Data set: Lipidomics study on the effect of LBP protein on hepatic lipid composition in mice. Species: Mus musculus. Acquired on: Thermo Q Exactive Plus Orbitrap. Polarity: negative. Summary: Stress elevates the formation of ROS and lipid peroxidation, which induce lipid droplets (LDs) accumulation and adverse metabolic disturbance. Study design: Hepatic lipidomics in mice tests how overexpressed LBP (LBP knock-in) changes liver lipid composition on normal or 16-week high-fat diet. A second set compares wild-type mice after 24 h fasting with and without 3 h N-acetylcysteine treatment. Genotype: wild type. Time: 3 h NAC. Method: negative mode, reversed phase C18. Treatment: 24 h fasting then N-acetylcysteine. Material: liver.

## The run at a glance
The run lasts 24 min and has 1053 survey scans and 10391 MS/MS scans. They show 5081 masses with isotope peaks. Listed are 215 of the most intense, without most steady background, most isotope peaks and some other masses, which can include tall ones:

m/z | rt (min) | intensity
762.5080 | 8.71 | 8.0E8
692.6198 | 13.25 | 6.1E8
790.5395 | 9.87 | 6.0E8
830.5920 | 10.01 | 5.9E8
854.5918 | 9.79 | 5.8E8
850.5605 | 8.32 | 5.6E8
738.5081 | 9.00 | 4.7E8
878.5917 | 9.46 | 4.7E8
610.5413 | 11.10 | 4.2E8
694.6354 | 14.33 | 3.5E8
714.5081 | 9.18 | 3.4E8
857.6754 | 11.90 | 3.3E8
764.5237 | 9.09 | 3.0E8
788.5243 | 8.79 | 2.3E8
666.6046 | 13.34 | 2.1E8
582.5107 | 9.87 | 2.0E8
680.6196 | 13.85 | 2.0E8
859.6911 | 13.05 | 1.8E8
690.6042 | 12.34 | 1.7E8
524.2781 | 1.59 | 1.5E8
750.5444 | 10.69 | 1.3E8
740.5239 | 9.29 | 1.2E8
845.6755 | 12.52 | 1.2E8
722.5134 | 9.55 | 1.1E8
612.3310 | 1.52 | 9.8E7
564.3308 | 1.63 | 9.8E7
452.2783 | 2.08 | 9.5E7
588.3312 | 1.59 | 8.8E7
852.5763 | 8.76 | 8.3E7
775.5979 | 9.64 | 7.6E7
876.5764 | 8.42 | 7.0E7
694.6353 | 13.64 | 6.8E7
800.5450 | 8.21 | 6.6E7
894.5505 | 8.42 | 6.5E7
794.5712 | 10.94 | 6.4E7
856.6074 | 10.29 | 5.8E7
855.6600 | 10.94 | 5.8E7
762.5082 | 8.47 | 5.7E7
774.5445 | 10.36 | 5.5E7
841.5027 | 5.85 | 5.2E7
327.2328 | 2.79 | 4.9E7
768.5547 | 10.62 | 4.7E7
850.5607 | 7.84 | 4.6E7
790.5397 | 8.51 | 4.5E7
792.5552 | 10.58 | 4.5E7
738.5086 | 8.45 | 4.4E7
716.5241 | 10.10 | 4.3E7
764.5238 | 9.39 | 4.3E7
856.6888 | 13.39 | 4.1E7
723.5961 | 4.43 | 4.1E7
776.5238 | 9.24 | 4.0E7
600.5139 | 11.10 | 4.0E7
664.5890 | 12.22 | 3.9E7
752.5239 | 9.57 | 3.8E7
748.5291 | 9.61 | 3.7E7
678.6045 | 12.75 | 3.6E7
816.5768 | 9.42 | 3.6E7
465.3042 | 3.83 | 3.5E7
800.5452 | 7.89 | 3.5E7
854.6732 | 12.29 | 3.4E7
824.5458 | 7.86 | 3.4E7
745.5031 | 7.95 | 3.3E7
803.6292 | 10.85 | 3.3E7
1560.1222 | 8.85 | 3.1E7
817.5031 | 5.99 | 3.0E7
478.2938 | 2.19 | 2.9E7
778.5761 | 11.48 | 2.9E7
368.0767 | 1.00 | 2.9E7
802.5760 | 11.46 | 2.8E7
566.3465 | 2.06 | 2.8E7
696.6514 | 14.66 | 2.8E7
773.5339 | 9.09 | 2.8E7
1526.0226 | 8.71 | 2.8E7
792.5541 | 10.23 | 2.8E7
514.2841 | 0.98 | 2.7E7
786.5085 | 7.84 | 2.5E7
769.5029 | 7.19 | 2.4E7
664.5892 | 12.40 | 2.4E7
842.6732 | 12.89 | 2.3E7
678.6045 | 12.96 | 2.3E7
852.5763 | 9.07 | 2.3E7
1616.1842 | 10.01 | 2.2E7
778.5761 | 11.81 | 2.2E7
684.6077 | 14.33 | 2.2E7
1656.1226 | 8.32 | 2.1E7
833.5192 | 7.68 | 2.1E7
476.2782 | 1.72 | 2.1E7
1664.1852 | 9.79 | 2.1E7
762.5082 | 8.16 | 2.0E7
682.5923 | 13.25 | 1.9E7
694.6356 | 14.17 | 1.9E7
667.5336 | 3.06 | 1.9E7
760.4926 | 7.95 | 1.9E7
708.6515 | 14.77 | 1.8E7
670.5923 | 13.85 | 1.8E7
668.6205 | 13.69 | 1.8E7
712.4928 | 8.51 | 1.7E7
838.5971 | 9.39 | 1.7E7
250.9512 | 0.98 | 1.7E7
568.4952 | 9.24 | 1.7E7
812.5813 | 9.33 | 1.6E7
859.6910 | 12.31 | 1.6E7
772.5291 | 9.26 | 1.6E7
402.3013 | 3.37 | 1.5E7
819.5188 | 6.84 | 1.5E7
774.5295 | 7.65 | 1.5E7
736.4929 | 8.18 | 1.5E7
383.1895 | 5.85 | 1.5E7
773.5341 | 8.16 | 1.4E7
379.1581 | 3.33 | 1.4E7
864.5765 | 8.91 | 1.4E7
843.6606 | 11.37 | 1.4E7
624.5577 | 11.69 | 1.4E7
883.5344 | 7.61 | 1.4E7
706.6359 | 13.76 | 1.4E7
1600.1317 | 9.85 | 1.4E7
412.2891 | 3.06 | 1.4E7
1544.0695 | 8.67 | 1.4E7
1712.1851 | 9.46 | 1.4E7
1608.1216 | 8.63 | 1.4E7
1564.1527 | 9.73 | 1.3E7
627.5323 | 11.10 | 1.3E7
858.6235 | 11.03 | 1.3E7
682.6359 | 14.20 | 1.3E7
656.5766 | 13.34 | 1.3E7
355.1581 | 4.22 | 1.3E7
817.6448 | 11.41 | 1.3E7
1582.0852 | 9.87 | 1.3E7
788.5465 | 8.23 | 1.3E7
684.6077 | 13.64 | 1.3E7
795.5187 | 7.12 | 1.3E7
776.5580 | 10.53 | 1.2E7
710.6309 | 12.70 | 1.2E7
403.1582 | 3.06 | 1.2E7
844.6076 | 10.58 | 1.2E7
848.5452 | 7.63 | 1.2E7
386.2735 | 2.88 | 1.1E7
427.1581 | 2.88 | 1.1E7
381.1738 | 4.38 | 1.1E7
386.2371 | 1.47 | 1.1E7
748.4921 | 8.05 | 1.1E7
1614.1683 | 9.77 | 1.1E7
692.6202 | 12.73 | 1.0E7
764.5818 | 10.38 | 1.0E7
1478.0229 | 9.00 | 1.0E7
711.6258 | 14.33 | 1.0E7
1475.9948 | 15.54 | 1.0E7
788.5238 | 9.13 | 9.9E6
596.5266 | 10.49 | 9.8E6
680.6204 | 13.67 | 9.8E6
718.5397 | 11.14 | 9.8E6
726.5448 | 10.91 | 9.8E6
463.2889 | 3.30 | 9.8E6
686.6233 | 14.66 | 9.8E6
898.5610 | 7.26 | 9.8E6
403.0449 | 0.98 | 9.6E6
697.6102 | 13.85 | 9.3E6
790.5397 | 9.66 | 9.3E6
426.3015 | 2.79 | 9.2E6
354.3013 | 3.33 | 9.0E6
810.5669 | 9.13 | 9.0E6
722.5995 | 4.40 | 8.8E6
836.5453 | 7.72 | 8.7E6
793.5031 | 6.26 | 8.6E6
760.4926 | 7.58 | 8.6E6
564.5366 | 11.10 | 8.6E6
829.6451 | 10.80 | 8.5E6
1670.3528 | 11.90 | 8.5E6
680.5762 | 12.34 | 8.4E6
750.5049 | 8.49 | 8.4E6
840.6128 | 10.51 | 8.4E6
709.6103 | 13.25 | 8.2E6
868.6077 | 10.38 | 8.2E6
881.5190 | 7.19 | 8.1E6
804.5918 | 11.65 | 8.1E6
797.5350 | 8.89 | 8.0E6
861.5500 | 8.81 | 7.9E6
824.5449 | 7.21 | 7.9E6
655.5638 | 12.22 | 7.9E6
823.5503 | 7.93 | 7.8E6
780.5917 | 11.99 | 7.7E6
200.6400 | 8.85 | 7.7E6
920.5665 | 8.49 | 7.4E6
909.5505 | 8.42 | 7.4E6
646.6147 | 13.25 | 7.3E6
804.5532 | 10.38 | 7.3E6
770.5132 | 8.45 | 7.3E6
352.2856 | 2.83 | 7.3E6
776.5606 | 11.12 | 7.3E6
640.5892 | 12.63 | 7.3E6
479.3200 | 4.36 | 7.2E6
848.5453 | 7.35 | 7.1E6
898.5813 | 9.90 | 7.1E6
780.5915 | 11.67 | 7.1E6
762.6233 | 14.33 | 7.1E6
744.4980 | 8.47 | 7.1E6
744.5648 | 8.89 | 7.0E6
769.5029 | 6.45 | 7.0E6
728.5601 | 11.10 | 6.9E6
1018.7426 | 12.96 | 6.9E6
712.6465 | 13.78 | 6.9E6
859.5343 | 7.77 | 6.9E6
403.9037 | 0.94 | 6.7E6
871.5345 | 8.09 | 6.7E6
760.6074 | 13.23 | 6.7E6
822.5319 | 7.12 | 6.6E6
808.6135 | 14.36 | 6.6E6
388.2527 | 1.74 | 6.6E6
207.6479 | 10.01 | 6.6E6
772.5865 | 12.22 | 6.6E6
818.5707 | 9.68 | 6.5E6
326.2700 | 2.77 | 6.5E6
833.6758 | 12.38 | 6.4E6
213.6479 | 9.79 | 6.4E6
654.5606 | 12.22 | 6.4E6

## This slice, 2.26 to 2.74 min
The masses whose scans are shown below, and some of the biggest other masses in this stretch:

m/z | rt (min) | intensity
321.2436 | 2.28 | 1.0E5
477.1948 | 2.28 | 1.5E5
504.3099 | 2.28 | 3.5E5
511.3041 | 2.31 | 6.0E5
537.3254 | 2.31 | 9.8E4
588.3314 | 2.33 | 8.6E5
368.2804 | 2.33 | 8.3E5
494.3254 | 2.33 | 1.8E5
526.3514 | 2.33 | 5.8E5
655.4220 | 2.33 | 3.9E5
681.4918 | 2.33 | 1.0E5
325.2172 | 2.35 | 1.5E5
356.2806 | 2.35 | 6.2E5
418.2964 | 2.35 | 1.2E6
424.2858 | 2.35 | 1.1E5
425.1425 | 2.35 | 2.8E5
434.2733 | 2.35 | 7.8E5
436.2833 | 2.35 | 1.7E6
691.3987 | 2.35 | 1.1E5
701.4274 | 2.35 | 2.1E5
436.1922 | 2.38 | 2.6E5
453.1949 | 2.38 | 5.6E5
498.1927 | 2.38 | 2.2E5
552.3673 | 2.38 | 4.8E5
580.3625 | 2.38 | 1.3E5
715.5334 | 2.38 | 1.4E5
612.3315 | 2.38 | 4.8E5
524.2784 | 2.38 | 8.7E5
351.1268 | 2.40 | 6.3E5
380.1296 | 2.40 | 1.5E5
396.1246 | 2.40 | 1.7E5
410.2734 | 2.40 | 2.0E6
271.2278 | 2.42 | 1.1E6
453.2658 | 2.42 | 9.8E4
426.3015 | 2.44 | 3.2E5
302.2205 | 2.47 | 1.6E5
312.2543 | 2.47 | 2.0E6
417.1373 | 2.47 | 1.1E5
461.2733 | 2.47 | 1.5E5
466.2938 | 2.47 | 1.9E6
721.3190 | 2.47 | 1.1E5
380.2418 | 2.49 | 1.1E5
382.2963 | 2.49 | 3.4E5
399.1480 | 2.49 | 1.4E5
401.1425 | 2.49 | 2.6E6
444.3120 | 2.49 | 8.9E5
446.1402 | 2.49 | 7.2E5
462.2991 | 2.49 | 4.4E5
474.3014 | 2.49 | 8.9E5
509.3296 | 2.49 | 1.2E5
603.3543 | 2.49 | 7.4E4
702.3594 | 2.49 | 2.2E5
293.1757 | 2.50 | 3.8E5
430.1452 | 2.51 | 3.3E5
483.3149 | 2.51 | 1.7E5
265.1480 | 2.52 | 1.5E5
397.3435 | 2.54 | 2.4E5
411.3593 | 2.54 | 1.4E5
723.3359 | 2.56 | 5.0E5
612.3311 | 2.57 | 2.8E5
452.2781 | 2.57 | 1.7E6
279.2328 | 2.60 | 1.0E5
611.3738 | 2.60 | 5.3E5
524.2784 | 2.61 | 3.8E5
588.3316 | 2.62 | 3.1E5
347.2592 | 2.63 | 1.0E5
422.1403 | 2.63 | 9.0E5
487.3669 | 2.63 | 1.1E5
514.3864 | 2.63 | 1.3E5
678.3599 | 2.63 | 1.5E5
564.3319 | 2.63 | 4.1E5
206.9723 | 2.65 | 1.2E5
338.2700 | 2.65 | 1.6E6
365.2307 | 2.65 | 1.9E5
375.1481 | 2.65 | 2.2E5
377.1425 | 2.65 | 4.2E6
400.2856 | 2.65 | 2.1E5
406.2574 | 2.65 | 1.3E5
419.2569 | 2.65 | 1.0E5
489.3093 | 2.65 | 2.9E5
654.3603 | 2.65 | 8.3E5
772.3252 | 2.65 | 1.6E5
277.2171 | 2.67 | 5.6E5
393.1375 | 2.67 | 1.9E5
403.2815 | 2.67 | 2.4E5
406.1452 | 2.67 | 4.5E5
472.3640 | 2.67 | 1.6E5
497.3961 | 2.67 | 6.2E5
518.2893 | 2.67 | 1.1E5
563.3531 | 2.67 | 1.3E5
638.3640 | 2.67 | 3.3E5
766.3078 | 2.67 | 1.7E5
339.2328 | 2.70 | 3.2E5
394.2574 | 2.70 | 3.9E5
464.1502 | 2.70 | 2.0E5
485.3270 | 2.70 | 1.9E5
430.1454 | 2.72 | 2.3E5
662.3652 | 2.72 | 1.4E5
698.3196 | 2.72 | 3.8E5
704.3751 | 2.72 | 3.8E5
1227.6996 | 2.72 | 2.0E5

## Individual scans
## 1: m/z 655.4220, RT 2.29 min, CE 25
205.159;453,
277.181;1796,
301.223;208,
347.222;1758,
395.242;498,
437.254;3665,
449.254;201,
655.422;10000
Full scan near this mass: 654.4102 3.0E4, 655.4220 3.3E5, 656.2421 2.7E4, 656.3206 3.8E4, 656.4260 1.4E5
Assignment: Composition C39H59O8-; not identified further. Likely class: Benzene and substituted derivatives.
Peak assignments: 205.159 C14H21O-; 277.181 C17H25O3-; 347.222 C21H31O4-; 395.242 C22H35O6-; 437.254 C24H37O7-; 449.254 C25H37O7-; 655.422 precursor

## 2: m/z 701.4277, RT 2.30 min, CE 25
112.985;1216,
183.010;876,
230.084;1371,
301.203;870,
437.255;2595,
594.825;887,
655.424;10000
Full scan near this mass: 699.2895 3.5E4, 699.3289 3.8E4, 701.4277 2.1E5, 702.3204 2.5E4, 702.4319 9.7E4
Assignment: Appears at about the same time as scan 1, and together they fit one molecule, C39H60O8, as [M-H]- there and [M+HCOO]- here. That would make the ion C40H61O10-.

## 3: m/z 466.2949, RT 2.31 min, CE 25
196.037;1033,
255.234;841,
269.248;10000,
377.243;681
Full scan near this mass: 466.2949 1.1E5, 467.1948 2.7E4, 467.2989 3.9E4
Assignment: lysophosphatidylethanolamine; LPE 17:0; C22H46NO7P; [M-H]-.
Peak assignments: 196.037 C5H11NO5P-; 269.248 C17H33O2-

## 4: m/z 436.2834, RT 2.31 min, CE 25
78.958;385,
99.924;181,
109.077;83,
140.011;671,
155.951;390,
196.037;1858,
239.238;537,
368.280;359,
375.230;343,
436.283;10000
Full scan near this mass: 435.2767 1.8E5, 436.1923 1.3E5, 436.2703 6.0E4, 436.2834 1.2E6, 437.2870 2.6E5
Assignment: Composition C21H43NO6P-; not identified further. Likely class: Glycerophospholipids.
Peak assignments: 140.011 C2H7NO4P-; 196.037 C5H11NO5P-; 239.238 C16H31O-; 375.230 C19H36O5P- (loss of C2H7NO); 436.283 precursor

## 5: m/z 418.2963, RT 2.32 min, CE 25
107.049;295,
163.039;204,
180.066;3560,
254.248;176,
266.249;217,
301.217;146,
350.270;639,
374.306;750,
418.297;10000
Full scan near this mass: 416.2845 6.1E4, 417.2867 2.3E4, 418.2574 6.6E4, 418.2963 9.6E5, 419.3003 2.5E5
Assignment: Likely Tyr-C16:0, CCCCCCCCCCCCCCCC(=O)NC(Cc1ccc(O)cc1)C(=O)O or a close isomer (C25H41NO4, [M-H]-). Likely class: Carboxylic acids and derivatives.
Peak assignments: 163.039 C9H7O3-; 180.066 C9H10NO3-; 254.248 C16H32NO-; 266.249 C17H32NO-; 301.217 C20H29O2-; 350.270 C21H36NO3- (loss of C4H4O); 374.306 C24H40NO2- (loss of CO2); 418.297 precursor

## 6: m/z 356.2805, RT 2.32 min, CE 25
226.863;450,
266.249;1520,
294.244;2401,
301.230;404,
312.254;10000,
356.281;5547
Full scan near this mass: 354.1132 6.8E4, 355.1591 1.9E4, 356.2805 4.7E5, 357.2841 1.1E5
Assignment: [M-H]- of C20H39NO4; a weak lead is Thr-C16:0, CCCCCCCCCCCCCCCC(=O)NC(C(=O)O)C(C)O or something close to it. Likely class: Carboxylic acids and derivatives.
Peak assignments: 266.249 C17H32NO- (loss of C3H6O3); 294.244 C18H32NO2- (loss of C2H6O2); 312.254 C18H34NO3- (loss of C2H4O); 356.281 precursor

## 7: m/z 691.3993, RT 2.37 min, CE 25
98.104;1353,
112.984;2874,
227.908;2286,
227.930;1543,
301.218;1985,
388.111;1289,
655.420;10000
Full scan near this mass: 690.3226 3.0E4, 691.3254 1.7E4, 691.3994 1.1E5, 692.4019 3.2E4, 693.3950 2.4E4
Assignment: Elutes with scan 1, and the two masses fit one molecule, C39H60O8, as [M-H]- there and [M+Cl]- here. So this ion is probably C39H60ClO8-.
Peak assignments: 301.218 C20H29O2-; 655.420 C39H59O8- (loss of HCl)

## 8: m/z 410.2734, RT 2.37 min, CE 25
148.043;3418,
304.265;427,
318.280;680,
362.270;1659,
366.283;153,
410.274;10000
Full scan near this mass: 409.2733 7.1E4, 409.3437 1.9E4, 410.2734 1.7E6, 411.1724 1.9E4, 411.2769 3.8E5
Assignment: Likely the lipid FA 18:2 amide of methionine (C23H41NO3S, [M-H]-).
Peak assignments: 148.043 C5H10NO2S-; 304.265 C20H34NO-; 318.280 C21H36NO- (loss of C2H4O2S); 362.270 C22H36NO3- (loss of CH4S); 366.283 C22H40NOS- (loss of CO2); 410.274 precursor

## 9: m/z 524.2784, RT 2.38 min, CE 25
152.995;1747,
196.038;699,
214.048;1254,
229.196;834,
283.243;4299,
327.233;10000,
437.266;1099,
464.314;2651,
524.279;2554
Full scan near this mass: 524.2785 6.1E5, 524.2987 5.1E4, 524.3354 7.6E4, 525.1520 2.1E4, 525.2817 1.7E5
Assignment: Level 3: LPE 22:6 | C27H44NO7P | [M-H]-.
Peak assignments: 152.995 C3H6O5P-; 196.038 C5H11NO5P-; 214.048 C5H13NO6P-; 229.196 C17H25-; 283.243 C21H31-; 327.233 C22H31O2-; 524.279 precursor

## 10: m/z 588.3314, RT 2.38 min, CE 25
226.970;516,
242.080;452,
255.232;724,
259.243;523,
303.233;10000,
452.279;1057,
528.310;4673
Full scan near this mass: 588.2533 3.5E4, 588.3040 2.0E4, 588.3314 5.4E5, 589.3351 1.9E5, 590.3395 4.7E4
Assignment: [M+HCOO]- of LPC 20:4, C28H50NO7P (rule-based lipid annotation). Double-bond position and branching are not determined.
Peak assignments: 242.080 C7H17NO6P-; 255.232 C16H31O2-; 259.243 C19H31-; 303.233 C20H31O2-; 528.310 C27H47NO7P- (loss of C2H4O2)

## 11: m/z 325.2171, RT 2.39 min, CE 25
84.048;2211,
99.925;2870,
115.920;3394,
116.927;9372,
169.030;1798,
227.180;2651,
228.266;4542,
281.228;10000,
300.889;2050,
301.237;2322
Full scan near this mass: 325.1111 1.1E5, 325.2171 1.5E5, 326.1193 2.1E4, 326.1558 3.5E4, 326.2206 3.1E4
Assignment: C22H29O2-; most likely C22H30O2 as [M-H]-. No structure assigned.

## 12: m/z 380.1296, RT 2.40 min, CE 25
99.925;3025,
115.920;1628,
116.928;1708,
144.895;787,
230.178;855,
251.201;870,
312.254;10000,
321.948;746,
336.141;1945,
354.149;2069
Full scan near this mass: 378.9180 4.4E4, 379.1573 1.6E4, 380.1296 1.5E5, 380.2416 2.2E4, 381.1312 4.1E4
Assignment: Ion formula probably C25H18NO3-. Some main peaks are unassigned, so the spectrum may be mixed.

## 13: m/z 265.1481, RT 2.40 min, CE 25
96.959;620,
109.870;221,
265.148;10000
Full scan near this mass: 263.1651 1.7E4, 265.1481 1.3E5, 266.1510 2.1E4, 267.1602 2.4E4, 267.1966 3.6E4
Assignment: Reads as inorganic or metal-containing ion. A better scan would help confirm this.

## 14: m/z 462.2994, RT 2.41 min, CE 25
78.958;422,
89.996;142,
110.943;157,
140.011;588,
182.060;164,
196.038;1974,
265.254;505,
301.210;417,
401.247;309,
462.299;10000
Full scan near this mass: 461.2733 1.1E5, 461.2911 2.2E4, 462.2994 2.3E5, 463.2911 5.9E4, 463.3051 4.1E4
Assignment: Composition C23H45NO6P-; not identified further. Likely class: Glycerophospholipids.
Peak assignments: 140.011 C2H7NO4P-; 182.060 C12H8NO-; 196.038 C5H11NO5P-; 265.254 C18H33O-; 401.247 C21H38O5P- (loss of C2H7NO); 462.299 precursor

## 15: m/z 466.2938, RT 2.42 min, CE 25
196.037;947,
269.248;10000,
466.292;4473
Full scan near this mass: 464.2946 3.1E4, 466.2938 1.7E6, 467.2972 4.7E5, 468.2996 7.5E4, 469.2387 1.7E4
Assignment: Tentatively the lipid LPE 17:0 (C22H46NO7P, [M-H]-).
Peak assignments: 196.037 C5H11NO5P-; 269.248 C17H33O2-; 466.292 precursor

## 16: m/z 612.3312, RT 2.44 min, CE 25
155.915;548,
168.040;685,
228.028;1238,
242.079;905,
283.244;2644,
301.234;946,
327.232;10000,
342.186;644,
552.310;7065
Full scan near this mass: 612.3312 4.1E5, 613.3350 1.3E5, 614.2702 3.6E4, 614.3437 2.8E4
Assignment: Lipid: LPC 22:6 (C30H50NO7P, [M+HCOO]-).
Peak assignments: 228.028 C5H11NO7P-; 242.079 C7H17NO6P-; 283.244 C21H31-; 327.232 C22H31O2-; 552.310 C29H47NO7P- (loss of C2H4O2)

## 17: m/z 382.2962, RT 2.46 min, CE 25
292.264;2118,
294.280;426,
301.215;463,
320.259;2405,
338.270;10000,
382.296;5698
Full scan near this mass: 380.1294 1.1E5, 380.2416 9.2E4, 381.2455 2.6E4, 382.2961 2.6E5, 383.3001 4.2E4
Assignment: Tentatively the lipid FA 18:1 amide of threonine (C22H41NO4, [M-H]-).
Peak assignments: 292.264 C19H34NO- (loss of C3H6O3); 294.280 C19H36NO- (loss of C3H4O3); 320.259 C20H34NO2- (loss of C2H6O2); 338.270 C20H36NO3- (loss of C2H4O); 382.296 precursor

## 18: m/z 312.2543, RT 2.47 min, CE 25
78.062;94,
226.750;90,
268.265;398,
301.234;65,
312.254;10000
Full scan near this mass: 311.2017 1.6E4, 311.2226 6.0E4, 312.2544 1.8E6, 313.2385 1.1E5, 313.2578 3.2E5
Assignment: [M-H]- of C18H35NO3; a weak lead is N-palmitoylglycine, CCCCCCCCCCCCCCCC(=O)NCC(=O)O or something close to it. Likely class: Carboxylic acids and derivatives.
Possible structures for C18H35NO3 [M-H]- (probability): N-palmitoylglycine, CCCCCCCCCCCCCCCC(=O)NCC(=O)O (0.48); not listed (0.52)
Peak assignments: 268.265 C17H34NO- (loss of CO2); 312.254 precursor

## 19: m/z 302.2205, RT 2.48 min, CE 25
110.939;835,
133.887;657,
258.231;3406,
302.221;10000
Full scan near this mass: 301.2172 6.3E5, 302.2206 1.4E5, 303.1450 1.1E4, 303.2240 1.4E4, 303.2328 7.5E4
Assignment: Ion formula probably C20H29O2-. The selected precursor is its M+1 isotope peak.

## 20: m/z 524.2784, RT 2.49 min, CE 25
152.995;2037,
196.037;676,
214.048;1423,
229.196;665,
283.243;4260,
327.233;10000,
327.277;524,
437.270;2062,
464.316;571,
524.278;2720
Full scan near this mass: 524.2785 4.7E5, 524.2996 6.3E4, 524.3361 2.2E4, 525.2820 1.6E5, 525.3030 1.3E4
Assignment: LPE 22:6, C27H44NO7P, [M-H]-; lysophosphatidylethanolamine by its class-specific fragments.
Peak assignments: 152.995 C3H6O5P-; 196.037 C5H11NO5P-; 214.048 C5H13NO6P-; 229.196 C17H25-; 283.243 C21H31-; 327.233 C22H31O2-; 437.270 C24H40NO4P-•; 524.278 precursor

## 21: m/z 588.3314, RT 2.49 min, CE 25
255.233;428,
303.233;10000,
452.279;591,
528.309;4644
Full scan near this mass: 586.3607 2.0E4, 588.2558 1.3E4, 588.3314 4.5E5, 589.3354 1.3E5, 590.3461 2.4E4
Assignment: LPC 20:4, C28H50NO7P, [M+HCOO]-; lysophosphatidylcholine by its class-specific fragments.
Peak assignments: 255.233 C16H31O2-; 303.233 C20H31O2-; 452.279 C21H43NO7P-; 528.309 C27H47NO7P- (loss of C2H4O2)

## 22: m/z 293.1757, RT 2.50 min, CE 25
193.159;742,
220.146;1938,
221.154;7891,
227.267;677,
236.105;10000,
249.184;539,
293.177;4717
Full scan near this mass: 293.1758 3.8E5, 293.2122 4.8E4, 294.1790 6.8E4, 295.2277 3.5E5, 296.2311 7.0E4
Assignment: C17H25O4-; most likely C17H26O4 as [M-H]-. No structure assigned.
Possible structures for C17H26O4 [M-H]- (probability): CC(C)(C)C1=CC(O)(CCC(=O)O)C=C(C(C)(C)C)C1=O (0.37); CCOC(=O)C1=CC(O)(C(C)(C)C)C(=O)C(C(C)(C)C)=C1 (0.04); (3,5-ditert-butyl-4-hydroxyphenyl) 3-hydroxypropanoate, CC(C)(C)c1cc(OC(=O)CCO)cc(C(C)(C)C)c1O (0.04); not listed (0.55)
Peak assignments: 193.159 C13H21O-; 221.154 C14H21O2- (loss of C3H4O2); 236.105 C13H16O4-•; 293.177 precursor

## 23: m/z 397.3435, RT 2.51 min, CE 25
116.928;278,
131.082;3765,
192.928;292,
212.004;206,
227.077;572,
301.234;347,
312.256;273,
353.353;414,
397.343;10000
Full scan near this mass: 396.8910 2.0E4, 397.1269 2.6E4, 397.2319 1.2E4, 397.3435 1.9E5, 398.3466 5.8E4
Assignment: Ion formula probably C23H45N2O3-. A better scan would help confirm this.
Possible structures for C23H46N2O3 [M-H]- (probability): 5-amino-2-(octadecanoylamino)pentanoic acid, CCCCCCCCCCCCCCCCCC(=O)NC(CCCN)C(=O)O (0.09); 2-amino-5-(octadecanoylamino)pentanoic acid, CCCCCCCCCCCCCCCCCC(=O)NCCCC(N)C(=O)O (in silico) (0.03); not listed (0.88)
Peak assignments: 131.082 C5H11N2O2-; 353.353 C22H45N2O- (loss of CO2); 397.343 precursor

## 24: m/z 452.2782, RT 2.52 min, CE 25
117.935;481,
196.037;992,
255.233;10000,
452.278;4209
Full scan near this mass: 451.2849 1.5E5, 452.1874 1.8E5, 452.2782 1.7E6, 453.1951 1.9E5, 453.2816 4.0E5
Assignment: LPE 16:0, C21H44NO7P, [M-H]-; lysophosphatidylethanolamine by its class-specific fragments. Branching and the place of the chain on the backbone are not determined.
Peak assignments: 196.037 C5H11NO5P-; 255.233 C16H31O2-; 452.278 precursor

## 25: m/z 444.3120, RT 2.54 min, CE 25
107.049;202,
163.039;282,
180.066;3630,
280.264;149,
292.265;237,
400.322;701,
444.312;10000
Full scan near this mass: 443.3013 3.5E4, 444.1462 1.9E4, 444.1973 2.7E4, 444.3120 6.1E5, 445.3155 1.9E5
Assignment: Tentatively the lipid FA 18:1 amide of tyrosine (C27H43NO4, [M-H]-).
Peak assignments: 180.066 C9H10NO3-; 280.264 C18H34NO-; 292.265 C19H34NO-; 400.322 C26H42NO2- (loss of CO2); 444.312 precursor

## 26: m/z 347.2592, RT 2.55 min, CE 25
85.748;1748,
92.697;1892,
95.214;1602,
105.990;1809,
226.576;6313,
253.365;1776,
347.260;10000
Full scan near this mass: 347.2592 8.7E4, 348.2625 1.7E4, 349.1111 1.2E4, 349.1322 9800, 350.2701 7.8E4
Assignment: Ion formula probably C22H35O3-. A better scan would help confirm this. Some main peaks are unassigned, so the spectrum may be mixed.

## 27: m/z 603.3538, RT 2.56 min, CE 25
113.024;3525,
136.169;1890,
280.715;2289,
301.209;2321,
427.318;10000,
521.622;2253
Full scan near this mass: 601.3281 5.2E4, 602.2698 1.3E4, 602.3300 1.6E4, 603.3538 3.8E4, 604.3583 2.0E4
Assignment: Ion formula probably C34H51O9-.

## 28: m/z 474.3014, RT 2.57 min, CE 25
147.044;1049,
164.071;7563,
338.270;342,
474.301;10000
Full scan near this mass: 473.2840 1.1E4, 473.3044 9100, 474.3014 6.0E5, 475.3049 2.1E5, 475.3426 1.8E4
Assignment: Likely the lipid FA 22:6 amide of phenylalanine (C31H41NO3, [M-H]-).
Peak assignments: 147.044 C9H7O2-; 164.071 C9H10NO2-; 474.301 precursor

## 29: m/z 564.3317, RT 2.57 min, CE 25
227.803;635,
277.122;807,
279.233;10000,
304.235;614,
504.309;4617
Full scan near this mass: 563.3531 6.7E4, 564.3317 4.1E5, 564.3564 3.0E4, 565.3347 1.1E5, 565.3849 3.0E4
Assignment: lysophosphatidylcholine; LPC 18:2; C26H50NO7P; [M+HCOO]-.
Peak assignments: 279.233 C18H31O2-; 504.309 C25H47NO7P- (loss of C2H4O2)

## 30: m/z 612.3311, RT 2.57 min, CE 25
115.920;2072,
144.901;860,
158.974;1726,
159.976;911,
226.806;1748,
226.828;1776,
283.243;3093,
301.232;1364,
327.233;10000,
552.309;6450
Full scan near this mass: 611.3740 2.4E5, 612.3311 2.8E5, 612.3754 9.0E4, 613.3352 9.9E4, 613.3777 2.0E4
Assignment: lysophosphatidylcholine; LPC 22:6; C30H50NO7P; [M+HCOO]-. Double-bond position and branching are not determined.
Peak assignments: 283.243 C21H31-; 327.233 C22H31O2-; 552.309 C29H47NO7P- (loss of C2H4O2)

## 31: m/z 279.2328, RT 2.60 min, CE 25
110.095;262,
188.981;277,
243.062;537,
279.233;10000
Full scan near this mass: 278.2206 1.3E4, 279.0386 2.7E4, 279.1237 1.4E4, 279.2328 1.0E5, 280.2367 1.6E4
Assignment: Ion formula probably C18H31O2-. May be an in-source fragment.

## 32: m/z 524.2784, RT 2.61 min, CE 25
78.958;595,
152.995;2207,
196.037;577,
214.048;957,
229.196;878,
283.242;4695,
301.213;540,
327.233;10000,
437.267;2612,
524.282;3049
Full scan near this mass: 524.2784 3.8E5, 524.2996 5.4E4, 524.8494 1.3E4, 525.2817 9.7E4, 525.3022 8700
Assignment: [M-H]- of LPE 22:6, C27H44NO7P (rule-based lipid annotation).
Peak assignments: 78.958 O3P-; 152.995 C3H6O5P-; 214.048 C5H13NO6P-; 229.196 C17H25-; 283.242 C21H31-; 327.233 C22H31O2-; 524.282 precursor

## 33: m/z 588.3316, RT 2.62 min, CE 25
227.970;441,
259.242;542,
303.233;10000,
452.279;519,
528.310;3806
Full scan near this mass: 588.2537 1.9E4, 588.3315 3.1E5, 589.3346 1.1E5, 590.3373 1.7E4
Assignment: Lipid: LPC 20:4 (C28H50NO7P, [M+HCOO]-).
Peak assignments: 303.233 C20H31O2-; 528.310 C27H47NO7P- (loss of C2H4O2)

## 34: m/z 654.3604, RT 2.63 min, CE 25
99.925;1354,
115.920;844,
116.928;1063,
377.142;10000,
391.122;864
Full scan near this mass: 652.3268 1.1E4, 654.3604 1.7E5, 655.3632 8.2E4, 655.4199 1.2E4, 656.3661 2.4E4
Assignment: Ion C34H46F2N7O4-; neutral C34H47F2N7O4, RDBE 14; structure open.

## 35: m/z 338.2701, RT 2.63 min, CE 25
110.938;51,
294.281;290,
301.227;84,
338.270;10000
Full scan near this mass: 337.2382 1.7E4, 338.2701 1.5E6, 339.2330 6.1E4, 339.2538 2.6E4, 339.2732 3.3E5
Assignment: C20H36NO3-; most likely C20H37NO3 as [M-H]-. No structure assigned.
Peak assignments: 294.281 C19H36NO- (loss of CO2); 338.270 precursor

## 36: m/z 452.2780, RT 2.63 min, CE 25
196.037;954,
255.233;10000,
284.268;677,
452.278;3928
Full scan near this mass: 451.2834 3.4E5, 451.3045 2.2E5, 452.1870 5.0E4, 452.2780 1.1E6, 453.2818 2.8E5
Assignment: LPE 16:0, C21H44NO7P, [M-H]-; lysophosphatidylethanolamine by its class-specific fragments.
Peak assignments: 196.037 C5H11NO5P-; 255.233 C16H31O2-; 452.278 precursor

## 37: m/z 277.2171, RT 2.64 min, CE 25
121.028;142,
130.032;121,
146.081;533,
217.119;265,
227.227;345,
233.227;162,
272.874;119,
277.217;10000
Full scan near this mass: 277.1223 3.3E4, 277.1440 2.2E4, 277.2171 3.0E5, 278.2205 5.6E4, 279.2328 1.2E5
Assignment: Ion formula probably C18H29O2-. A better scan would help confirm this.

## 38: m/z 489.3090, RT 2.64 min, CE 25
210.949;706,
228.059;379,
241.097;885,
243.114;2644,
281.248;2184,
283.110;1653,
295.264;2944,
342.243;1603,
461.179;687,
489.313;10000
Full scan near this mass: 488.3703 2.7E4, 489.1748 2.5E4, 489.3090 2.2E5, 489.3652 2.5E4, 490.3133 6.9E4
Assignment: Tentative formulas, best first: C26H41N4O5-, score 0.09.

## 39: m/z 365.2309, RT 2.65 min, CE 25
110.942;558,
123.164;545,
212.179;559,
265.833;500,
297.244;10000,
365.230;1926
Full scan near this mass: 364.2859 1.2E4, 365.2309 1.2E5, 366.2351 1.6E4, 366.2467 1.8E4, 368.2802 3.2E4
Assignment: Ion formula probably C19H34NaO5-. This ion alone may not settle the call.
Peak assignments: 297.244 C18H33O3- (loss of CHNaO2); 365.230 precursor

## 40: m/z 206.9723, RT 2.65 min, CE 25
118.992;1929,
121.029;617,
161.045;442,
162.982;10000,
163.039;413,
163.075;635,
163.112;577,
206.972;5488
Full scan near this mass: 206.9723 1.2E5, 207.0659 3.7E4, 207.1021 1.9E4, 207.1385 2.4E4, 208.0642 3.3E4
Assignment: Neutral losses: CO2 to 162.982.

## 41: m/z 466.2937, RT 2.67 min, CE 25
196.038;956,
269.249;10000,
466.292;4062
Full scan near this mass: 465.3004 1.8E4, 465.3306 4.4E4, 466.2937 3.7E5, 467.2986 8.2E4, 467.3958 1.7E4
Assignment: Elutes with scan 25, and the two masses fit one molecule, C27H43NO4, as [M-H]- there and [M+Na-2H]- here. Going by this scan only: lysophosphatidylethanolamine; LPE 17:0; C22H46NO7P; [M-H]-.
Peak assignments: 196.038 C5H11NO5P-; 269.249 C17H33O2-; 466.292 precursor

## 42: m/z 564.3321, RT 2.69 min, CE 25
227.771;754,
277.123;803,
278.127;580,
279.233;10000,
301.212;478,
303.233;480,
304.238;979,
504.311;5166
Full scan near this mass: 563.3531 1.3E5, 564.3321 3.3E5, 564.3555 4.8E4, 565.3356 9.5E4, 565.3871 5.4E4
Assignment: Fragments are those of a lysophosphatidylcholine. Mass fits LPC 18:2, C26H50NO7P, as [M+HCOO]-. Double-bond position and branching are not determined.
Peak assignments: 279.233 C18H31O2-

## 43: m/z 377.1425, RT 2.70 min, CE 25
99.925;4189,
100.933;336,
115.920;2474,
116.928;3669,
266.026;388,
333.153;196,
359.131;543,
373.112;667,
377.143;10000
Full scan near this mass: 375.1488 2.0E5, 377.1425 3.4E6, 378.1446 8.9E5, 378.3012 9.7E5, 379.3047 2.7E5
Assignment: Reads as iron adduct ion (FeC16H32NO3Cl-).

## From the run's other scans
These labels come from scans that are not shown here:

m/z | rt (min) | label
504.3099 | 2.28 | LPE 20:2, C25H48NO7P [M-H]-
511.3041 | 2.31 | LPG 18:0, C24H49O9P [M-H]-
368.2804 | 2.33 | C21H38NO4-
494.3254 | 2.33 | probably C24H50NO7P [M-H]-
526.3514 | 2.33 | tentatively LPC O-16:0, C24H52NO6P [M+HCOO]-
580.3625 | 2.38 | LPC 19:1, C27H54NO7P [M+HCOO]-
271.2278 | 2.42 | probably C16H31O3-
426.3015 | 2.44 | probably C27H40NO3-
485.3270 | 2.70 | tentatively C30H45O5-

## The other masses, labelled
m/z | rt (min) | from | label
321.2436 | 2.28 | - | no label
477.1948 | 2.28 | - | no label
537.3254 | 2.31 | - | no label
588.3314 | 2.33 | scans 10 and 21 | LPC 20:4, C28H50NO7P [M+HCOO]-
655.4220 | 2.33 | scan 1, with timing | probably [M-H]- of the molecule that gives 691.3987 (C39H60O8)
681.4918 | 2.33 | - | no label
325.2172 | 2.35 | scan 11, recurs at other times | probably C22H30O2 [M-H]- (perhaps background, or a peak's tail)
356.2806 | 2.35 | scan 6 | tentatively Thr-C16:0 or an isomer, C20H39NO4 [M-H]-
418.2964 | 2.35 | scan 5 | likely Tyr-C16:0 or an isomer, C25H41NO4 [M-H]-
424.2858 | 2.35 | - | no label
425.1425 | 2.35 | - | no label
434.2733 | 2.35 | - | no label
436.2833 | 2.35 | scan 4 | C21H43NO6P-
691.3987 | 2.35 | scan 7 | probably C39H60O8 [M+Cl]-
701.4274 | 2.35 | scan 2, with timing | probably [M+HCOO]- of the molecule that gives 691.3987 (C39H60O8)
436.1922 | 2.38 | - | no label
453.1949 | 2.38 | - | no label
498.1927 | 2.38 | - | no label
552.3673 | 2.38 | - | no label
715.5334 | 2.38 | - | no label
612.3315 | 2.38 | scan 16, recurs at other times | LPC 22:6, C30H50NO7P [M+HCOO]- (perhaps background, or a peak's tail)
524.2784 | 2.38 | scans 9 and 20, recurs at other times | LPE 22:6, C27H44NO7P [M-H]- (perhaps background, or a peak's tail)
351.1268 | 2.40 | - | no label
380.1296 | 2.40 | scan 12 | tentatively C25H18NO3- (the spectrum may be mixed)
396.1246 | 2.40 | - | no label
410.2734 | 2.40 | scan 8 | likely FA 18:2 amide of methionine, C23H41NO3S [M-H]-
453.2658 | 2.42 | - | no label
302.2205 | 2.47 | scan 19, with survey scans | probably an isotope peak of 301.2172
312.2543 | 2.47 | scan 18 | tentatively N-palmitoylglycine or an isomer, C18H35NO3 [M-H]-
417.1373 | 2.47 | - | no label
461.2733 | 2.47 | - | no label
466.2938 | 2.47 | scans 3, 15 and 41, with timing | LPE 17:0, C22H46NO7P [M-H]-, though it may just be [M+Na-2H]- of the molecule that gives 444.3120 (tentatively FA 18:1 amide of tyrosine)
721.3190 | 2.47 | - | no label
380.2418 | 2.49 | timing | probably [M-H+HCOONa]- of the molecule that gives 312.2543 (tentatively N-palmitoylglycine or an isomer)
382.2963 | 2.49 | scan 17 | tentatively FA 18:1 amide of threonine, C22H41NO4 [M-H]-
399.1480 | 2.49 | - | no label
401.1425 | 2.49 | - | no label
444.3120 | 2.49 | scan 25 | tentatively FA 18:1 amide of tyrosine, C27H43NO4 [M-H]-
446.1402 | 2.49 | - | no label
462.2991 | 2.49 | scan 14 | C23H45NO6P-
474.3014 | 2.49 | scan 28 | likely FA 22:6 amide of phenylalanine, C31H41NO3 [M-H]-
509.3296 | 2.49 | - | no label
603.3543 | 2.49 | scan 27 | tentatively C34H51O9-
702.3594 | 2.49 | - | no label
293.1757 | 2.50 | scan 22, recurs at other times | probably C17H26O4 [M-H]- (perhaps background, or a peak's tail)
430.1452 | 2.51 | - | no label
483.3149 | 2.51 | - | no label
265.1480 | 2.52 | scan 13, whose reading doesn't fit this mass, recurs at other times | no label (perhaps background, or a peak's tail)
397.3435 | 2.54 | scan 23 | tentatively C23H45N2O3-
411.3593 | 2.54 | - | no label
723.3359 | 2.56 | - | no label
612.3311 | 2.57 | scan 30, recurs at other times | LPC 22:6, C30H50NO7P [M+HCOO]- (perhaps background, or a peak's tail)
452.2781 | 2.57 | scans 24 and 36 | LPE 16:0, C21H44NO7P [M-H]-
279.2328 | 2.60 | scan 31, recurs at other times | tentatively C18H31O2- (perhaps background, or a peak's tail)
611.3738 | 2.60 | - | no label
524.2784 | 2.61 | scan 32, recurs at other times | LPE 22:6, C27H44NO7P [M-H]- (perhaps background, or a peak's tail)
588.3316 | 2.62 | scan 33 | LPC 20:4, C28H50NO7P [M+HCOO]-
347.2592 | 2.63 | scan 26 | tentatively C22H35O3- (the spectrum may be mixed)
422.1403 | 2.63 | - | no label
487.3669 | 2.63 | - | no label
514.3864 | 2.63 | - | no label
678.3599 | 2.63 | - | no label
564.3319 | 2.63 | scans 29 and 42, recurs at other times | LPC 18:2, C26H50NO7P [M+HCOO]- (perhaps background, or a peak's tail)
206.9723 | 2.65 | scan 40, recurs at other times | no label (perhaps background, or a peak's tail)
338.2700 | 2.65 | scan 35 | probably C20H37NO3 [M-H]-
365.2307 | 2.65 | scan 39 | tentatively C19H34NaO5-
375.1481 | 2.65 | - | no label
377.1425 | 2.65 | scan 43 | probably an iron adduct ion
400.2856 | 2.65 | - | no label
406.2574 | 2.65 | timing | probably [M-H+HCOONa]- of the molecule that gives 338.2700 (C20H37NO3)
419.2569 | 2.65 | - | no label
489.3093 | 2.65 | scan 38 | no label
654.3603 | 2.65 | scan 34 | C34H46F2N7O4-
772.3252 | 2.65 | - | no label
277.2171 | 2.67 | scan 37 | tentatively C18H29O2-
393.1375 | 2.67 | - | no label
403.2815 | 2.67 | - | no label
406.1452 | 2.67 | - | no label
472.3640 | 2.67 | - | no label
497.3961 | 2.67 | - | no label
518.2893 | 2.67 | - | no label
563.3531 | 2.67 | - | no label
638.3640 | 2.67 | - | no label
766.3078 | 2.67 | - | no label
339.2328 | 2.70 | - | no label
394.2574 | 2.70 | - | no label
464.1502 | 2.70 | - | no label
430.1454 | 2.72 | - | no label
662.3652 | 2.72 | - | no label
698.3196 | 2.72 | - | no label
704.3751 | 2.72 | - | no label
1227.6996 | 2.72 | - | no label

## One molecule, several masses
- At 2.35 min, 3 masses probably come from one molecule, C39H60O8: 691.3987 [M+Cl]-, 655.4220 [M-H]- and 701.4274 [M+HCOO]-.
- At 2.47 min, 2 masses probably come from one molecule, tentatively N-palmitoylglycine or an isomer (C18H35NO3): 312.2543 [M-H]- and 380.2418 [M-H+HCOONa]-.
- At 2.65 min, 2 masses probably come from one molecule, C20H37NO3: 338.2700 [M-H]- and 406.2574 [M-H+HCOONa]-.